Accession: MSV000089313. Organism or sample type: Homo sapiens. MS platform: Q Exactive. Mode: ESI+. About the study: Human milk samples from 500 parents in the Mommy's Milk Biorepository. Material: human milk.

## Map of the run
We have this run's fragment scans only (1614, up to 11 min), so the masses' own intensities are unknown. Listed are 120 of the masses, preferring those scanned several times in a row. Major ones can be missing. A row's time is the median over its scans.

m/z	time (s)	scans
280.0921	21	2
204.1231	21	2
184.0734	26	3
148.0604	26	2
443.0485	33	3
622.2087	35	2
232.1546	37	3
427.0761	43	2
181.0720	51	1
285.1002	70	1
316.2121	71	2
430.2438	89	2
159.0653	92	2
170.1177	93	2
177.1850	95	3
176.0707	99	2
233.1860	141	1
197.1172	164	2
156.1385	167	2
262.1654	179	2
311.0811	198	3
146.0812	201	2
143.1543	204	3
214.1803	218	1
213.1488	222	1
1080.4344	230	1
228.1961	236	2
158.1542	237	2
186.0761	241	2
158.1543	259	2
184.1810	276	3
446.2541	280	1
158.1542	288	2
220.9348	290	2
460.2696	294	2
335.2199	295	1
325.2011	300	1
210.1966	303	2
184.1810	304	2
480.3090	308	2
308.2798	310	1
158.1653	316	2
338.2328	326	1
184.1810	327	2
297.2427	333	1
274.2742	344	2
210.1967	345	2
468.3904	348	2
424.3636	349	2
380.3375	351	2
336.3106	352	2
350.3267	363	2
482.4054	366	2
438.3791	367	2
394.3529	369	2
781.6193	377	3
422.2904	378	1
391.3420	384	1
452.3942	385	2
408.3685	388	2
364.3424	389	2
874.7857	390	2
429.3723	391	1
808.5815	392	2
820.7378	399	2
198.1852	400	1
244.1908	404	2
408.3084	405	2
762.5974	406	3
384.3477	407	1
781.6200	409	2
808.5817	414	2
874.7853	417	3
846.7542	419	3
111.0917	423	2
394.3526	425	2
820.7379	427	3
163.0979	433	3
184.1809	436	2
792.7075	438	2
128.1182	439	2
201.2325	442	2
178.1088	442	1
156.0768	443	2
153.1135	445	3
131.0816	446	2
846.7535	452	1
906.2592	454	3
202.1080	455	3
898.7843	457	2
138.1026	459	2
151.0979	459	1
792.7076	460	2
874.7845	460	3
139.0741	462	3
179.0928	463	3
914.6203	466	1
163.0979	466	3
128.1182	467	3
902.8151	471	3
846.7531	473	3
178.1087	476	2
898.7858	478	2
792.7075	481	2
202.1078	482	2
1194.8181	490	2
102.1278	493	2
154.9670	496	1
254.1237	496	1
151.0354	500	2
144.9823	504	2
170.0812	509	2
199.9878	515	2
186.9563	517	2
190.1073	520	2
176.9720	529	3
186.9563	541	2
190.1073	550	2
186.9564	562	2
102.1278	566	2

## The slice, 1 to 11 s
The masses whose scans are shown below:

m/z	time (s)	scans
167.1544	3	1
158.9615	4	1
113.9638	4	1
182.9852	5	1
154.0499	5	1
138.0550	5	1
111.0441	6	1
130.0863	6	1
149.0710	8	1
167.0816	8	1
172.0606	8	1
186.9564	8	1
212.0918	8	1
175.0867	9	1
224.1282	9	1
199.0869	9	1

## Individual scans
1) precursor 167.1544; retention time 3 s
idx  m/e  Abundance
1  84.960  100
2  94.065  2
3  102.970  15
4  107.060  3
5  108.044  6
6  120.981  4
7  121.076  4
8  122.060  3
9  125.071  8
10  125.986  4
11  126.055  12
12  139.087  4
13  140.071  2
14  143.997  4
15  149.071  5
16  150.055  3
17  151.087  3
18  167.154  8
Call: No annotation.

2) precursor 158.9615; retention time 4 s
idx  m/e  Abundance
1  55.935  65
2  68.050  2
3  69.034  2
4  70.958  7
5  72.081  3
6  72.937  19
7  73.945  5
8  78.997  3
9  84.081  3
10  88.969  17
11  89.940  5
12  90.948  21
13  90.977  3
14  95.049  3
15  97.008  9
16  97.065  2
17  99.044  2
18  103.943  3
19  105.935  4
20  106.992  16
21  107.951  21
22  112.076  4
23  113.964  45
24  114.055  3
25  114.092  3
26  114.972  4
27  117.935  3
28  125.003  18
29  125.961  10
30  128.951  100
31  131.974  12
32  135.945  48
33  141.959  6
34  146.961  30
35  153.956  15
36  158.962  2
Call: Reads as salt cluster ion. (p = 0.80)

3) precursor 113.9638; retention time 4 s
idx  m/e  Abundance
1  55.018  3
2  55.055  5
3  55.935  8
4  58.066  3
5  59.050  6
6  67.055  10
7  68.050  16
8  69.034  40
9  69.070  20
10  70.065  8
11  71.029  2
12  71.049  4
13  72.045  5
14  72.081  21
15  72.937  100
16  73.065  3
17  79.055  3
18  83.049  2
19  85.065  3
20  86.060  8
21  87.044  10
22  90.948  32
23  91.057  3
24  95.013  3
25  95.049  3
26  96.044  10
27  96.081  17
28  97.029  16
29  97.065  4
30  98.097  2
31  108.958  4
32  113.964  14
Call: Likely iron adduct ion: FeC2H4NO+. A better scan would help confirm this. (p = 0.95)

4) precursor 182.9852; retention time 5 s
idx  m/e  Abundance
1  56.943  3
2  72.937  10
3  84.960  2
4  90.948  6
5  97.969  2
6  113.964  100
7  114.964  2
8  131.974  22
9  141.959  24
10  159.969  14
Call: Reads as inorganic or metal-containing ion. (p = 0.80)

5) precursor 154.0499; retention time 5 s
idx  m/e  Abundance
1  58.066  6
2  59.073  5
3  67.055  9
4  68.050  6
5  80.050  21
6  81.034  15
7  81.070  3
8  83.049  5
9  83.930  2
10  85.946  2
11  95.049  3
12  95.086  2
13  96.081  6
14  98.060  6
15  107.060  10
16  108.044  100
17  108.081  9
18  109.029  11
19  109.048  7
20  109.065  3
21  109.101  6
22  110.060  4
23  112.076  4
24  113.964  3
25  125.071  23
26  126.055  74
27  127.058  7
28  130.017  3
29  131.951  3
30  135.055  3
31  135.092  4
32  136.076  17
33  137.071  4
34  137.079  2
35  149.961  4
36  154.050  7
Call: Ion C7H8NO3+, likely [M+H]+ of C7H7NO3; structure open. (p = 0.81).
Assigned peaks: 154.050 C7H8NO3+ (precursor) | 126.055 C6H8NO2+ loss of CO | 110.060 C6H8NO+ loss of CO2 | 109.029 C6H5O2+ loss of CH3NO | 108.044 C6H6NO+ loss of CH2O2 | 98.060 C5H8NO+ loss of C2O2 | 83.049 C5H7O+ loss of C2HNO2 | 81.034 C5H5O+ loss of C2H3NO2 | 80.050 C5H6N+ loss of C2H2O3 | 68.050 C4H6N+ loss of C3H2O3 | 67.055 C5H7+ loss of C2HNO3

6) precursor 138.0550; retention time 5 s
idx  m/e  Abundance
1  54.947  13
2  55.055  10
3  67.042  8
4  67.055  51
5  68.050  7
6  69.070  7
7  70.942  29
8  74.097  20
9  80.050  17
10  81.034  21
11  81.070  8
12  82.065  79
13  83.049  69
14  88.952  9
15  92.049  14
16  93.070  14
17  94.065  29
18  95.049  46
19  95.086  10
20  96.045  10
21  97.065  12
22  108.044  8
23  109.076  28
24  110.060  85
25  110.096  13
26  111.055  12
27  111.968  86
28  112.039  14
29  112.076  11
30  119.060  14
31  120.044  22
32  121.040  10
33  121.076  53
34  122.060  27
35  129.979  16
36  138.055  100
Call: The ion is C7H8NO2+. (p = 0.99).
Assigned peaks: 138.055 C7H8NO2+ (precursor) | 120.044 C7H6NO+ loss of H2O | 112.039 C5H6NO2+ loss of C2H2 | 110.060 C6H8NO+ loss of CO | 108.044 C6H6NO+ loss of CH2O | 96.045 C5H6NO+ loss of C2H2O | 95.049 C6H7O+ loss of HNCO | 94.065 C6H8N+ loss of CO2 | 92.049 C6H6N+ loss of CH2O2 | 83.049 C5H7O+ loss of C2HNO | 82.065 C5H8N+ loss of C2O2 | 81.034 C5H5O+ loss of C2H3NO | 80.050 C5H6N+ loss of C2H2O2 | 68.050 C4H6N+ loss of C3H2O2 | 67.055 C5H7+ loss of C2HNO2 | 55.055 C4H7+ loss of C3HNO2

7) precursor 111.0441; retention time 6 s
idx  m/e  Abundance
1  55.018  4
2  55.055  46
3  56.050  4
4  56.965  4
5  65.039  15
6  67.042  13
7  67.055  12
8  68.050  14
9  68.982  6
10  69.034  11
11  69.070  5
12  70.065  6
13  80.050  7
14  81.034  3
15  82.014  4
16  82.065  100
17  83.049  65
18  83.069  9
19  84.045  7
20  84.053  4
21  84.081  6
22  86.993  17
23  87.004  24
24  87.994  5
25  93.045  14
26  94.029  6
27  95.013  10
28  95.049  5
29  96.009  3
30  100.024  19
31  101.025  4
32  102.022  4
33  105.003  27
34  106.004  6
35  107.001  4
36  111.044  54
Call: Ion C6H7O2+, likely [M+H]+ of C6H6O2; structure open.

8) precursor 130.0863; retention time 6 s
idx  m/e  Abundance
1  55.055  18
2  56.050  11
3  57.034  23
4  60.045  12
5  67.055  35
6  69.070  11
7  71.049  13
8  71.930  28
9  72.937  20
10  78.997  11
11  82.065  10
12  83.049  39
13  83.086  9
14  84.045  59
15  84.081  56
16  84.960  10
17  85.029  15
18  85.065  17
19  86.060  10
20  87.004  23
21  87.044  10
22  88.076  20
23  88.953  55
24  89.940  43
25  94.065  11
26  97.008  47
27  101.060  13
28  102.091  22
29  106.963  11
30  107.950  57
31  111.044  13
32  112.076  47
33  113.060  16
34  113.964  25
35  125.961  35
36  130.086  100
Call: Ion C6H12NO2+, likely [M+H]+ of C6H11NO2; structure open. (p = 0.75).
Assigned peaks: 130.086 C6H12NO2+ (precursor) | 113.060 C6H9O2+ loss of NH3 | 112.076 C6H10NO+ loss of H2O | 102.091 C5H12NO+ loss of CO | 101.060 C5H9O2+ loss of CH3N | 94.065 C6H8N+ loss of 2 H2O | 88.076 C4H10NO+ loss of C2H2O | 87.044 C4H7O2+ loss of C2H5N | 86.060 C4H8NO+ loss of C2H4O | 85.065 C5H9O+ loss of CH3NO | 85.029 C4H5O2+ loss of C2H7N | 84.081 C5H10N+ loss of CH2O2 | 84.045 C4H6NO+ loss of C2H6O | 83.049 C5H7O+ loss of CH5NO | 82.065 C5H8N+ loss of CH4O2 | 71.049 C4H7O+ loss of C2H5NO | 69.070 C5H9+ loss of CH3NO2 | 67.055 C5H7+ loss of CH5NO2 | 60.045 C2H6NO+ loss of C4H6O | 57.034 C3H5O+ loss of C3H7NO | 56.050 C3H6N+ loss of C3H6O2 | 55.055 C4H7+ loss of C2H5NO2

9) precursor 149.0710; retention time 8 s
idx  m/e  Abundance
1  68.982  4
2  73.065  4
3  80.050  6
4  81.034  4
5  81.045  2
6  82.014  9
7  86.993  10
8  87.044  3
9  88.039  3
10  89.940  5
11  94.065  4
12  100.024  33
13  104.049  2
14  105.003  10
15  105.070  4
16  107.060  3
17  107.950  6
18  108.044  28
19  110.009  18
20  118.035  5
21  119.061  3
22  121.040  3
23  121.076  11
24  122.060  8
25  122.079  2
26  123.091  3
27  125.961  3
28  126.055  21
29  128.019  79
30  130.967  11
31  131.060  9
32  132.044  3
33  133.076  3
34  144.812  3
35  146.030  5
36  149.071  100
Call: The ion is C8H9N2O+. A better scan would help confirm this. Some main peaks are unassigned, so the spectrum may be mixed.

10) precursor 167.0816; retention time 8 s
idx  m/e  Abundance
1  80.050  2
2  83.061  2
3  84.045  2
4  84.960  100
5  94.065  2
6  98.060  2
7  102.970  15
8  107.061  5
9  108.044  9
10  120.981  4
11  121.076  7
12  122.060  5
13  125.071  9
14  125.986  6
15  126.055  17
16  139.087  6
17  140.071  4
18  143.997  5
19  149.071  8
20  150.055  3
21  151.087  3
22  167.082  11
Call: Ion C8H11N2O2+, likely [M+H]+ of C8H10N2O2; structure open. Some main peaks are unassigned, so the spectrum may be mixed.

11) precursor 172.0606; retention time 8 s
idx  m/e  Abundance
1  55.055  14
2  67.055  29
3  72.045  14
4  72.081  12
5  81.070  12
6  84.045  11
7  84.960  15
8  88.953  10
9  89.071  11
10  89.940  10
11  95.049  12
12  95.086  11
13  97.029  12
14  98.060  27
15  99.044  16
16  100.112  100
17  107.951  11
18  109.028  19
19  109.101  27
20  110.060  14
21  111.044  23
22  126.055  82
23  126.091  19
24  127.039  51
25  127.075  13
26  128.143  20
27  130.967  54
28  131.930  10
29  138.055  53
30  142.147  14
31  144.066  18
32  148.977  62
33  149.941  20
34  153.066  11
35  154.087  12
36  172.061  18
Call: The ion is C7H10NO4+. A better scan would help confirm this.

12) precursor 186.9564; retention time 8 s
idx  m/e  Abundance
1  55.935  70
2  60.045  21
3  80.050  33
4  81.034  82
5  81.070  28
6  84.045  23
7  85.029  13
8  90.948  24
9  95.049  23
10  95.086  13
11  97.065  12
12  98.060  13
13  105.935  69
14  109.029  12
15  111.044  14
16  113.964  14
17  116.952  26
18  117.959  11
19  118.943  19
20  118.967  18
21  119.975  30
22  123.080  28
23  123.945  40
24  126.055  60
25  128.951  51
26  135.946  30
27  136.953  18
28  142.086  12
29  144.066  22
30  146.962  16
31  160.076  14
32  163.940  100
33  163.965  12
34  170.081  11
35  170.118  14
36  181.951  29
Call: Reads as inorganic or metal-containing ion. (p = 0.80)

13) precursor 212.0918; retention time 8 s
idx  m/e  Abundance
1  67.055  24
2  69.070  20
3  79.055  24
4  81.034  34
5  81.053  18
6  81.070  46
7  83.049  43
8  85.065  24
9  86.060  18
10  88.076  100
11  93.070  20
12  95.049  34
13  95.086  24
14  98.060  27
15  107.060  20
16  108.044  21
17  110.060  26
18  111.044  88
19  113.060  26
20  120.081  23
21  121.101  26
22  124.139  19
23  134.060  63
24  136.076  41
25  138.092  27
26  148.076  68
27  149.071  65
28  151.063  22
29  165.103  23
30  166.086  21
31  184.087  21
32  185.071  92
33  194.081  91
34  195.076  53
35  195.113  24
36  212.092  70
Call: Neutral losses: H2O to 194.081, CH2O2 + H2O to 148.076, C2H2O3 to 138.092, C5H7NO3 to 83.049. Small ions: 166.086 C9H12NO2+, 138.092 C8H12NO+, 136.076 C8H10NO+, 120.081 C8H10N+, 113.060 C6H9O2+, 111.044 C6H7O2+, 110.060 C6H8NO+, 108.044 C6H6NO+, 107.060 C6H7N2+, 98.060 C5H8NO+, 95.086 C7H11+, 95.049 C6H7O+, 93.070 C7H9+, 88.076 C4H10NO+, 86.060 C4H8NO+, 85.065 C5H9O+, 83.049 C5H7O+, 81.070 C6H9+, 81.034 C5H5O+, 79.055 C6H7+, 69.070 C5H9+, 67.055 C5H7+. Often a marker: 136.076 (tyrosine immonium), 120.081 (phenylalanine immonium); isomers are possible.

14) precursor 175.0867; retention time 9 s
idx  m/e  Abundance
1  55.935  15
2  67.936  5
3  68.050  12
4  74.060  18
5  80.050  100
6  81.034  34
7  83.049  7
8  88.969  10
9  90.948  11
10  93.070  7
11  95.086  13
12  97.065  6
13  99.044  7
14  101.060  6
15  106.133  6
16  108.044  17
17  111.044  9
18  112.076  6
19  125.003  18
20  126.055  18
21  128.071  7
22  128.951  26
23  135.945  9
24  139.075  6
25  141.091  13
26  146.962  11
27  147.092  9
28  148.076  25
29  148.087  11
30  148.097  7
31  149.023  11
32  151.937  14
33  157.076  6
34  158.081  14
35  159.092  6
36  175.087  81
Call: Ion formula probably C10H11N2O+. A better scan would help confirm this.

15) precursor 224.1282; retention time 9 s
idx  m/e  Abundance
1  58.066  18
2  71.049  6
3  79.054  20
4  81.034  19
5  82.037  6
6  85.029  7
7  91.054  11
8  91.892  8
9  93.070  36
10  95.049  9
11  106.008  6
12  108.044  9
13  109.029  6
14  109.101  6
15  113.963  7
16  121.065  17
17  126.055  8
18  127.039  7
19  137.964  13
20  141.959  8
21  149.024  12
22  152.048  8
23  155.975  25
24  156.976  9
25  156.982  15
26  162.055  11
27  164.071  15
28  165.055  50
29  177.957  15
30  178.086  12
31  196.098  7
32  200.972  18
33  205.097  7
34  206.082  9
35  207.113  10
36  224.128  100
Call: Ion formula probably C12H18NO3+. (p = 0.86).
Assigned peaks: 224.128 C12H18NO3+ (precursor) | 178.086 C10H12NO2+ loss of C2H6O | 165.055 C9H9O3+ loss of C3H9N | 164.071 C9H10NO2+ loss of C3H8O | 162.055 C9H8NO2+ | 152.048 C8H8O3+• | 127.039 C6H7O3+ loss of C6H11N | 126.055 C6H8NO2+ loss of C6H10O | 121.065 C8H9O+ | 109.101 C8H13+ | 109.029 C6H5O2+ | 108.044 C6H6NO+ | 95.049 C6H7O+ | 93.070 C7H9+ | 91.054 C7H7+ | 85.029 C4H5O2+ | 81.034 C5H5O+ | 79.054 C6H7+ | 71.049 C4H7O+ | 58.066 C3H8N+

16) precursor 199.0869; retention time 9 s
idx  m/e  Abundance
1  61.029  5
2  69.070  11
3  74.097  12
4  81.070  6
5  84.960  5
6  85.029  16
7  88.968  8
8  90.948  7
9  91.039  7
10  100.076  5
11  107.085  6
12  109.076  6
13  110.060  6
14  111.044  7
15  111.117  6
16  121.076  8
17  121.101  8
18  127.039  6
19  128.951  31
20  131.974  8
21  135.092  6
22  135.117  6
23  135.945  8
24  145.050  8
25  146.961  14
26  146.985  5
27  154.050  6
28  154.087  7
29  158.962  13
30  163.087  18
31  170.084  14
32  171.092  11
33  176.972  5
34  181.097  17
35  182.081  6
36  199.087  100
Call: Neutral losses: CO to 171.092. Small ions: 171.092 C11H11N2+, 135.117 C10H15+, 135.092 C8H11N2+, 121.101 C9H13+, 121.076 C7H9N2+, 111.117 C8H15+, 107.085 C8H11+, 81.070 C6H9+, 69.070 C5H9+.

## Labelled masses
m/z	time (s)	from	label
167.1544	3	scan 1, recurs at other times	unknown (perhaps background, or a peak's tail)
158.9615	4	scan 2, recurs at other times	probably a salt cluster ion (perhaps background, or a peak's tail)
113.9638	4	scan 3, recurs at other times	probably an iron adduct ion (perhaps background, or a peak's tail)
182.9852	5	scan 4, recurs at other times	probably an inorganic or metal-containing ion (perhaps background, or a peak's tail)
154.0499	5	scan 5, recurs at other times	probably C7H7NO3 [M+H]+ (perhaps background, or a peak's tail)
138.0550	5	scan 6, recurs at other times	C7H8NO2+ (perhaps background, or a peak's tail)
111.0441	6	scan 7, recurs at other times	probably C6H6O2 [M+H]+ (perhaps background, or a peak's tail)
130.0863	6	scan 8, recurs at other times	probably C6H11NO2 [M+H]+ (perhaps background, or a peak's tail)
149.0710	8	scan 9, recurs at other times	probably C8H9N2O+ (the spectrum may be mixed) (perhaps background, or a peak's tail)
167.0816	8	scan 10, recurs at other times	probably C8H10N2O2 [M+H]+ (the spectrum may be mixed) (perhaps background, or a peak's tail)
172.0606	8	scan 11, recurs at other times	probably C7H10NO4+ (perhaps background, or a peak's tail)
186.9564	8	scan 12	probably an inorganic or metal-containing ion
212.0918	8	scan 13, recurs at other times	unknown (perhaps background, or a peak's tail)
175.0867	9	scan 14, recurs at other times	tentatively C10H11N2O+ (perhaps background, or a peak's tail)
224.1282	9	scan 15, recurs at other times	tentatively C12H18NO3+ (perhaps background, or a peak's tail)
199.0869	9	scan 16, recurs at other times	unknown (perhaps background, or a peak's tail)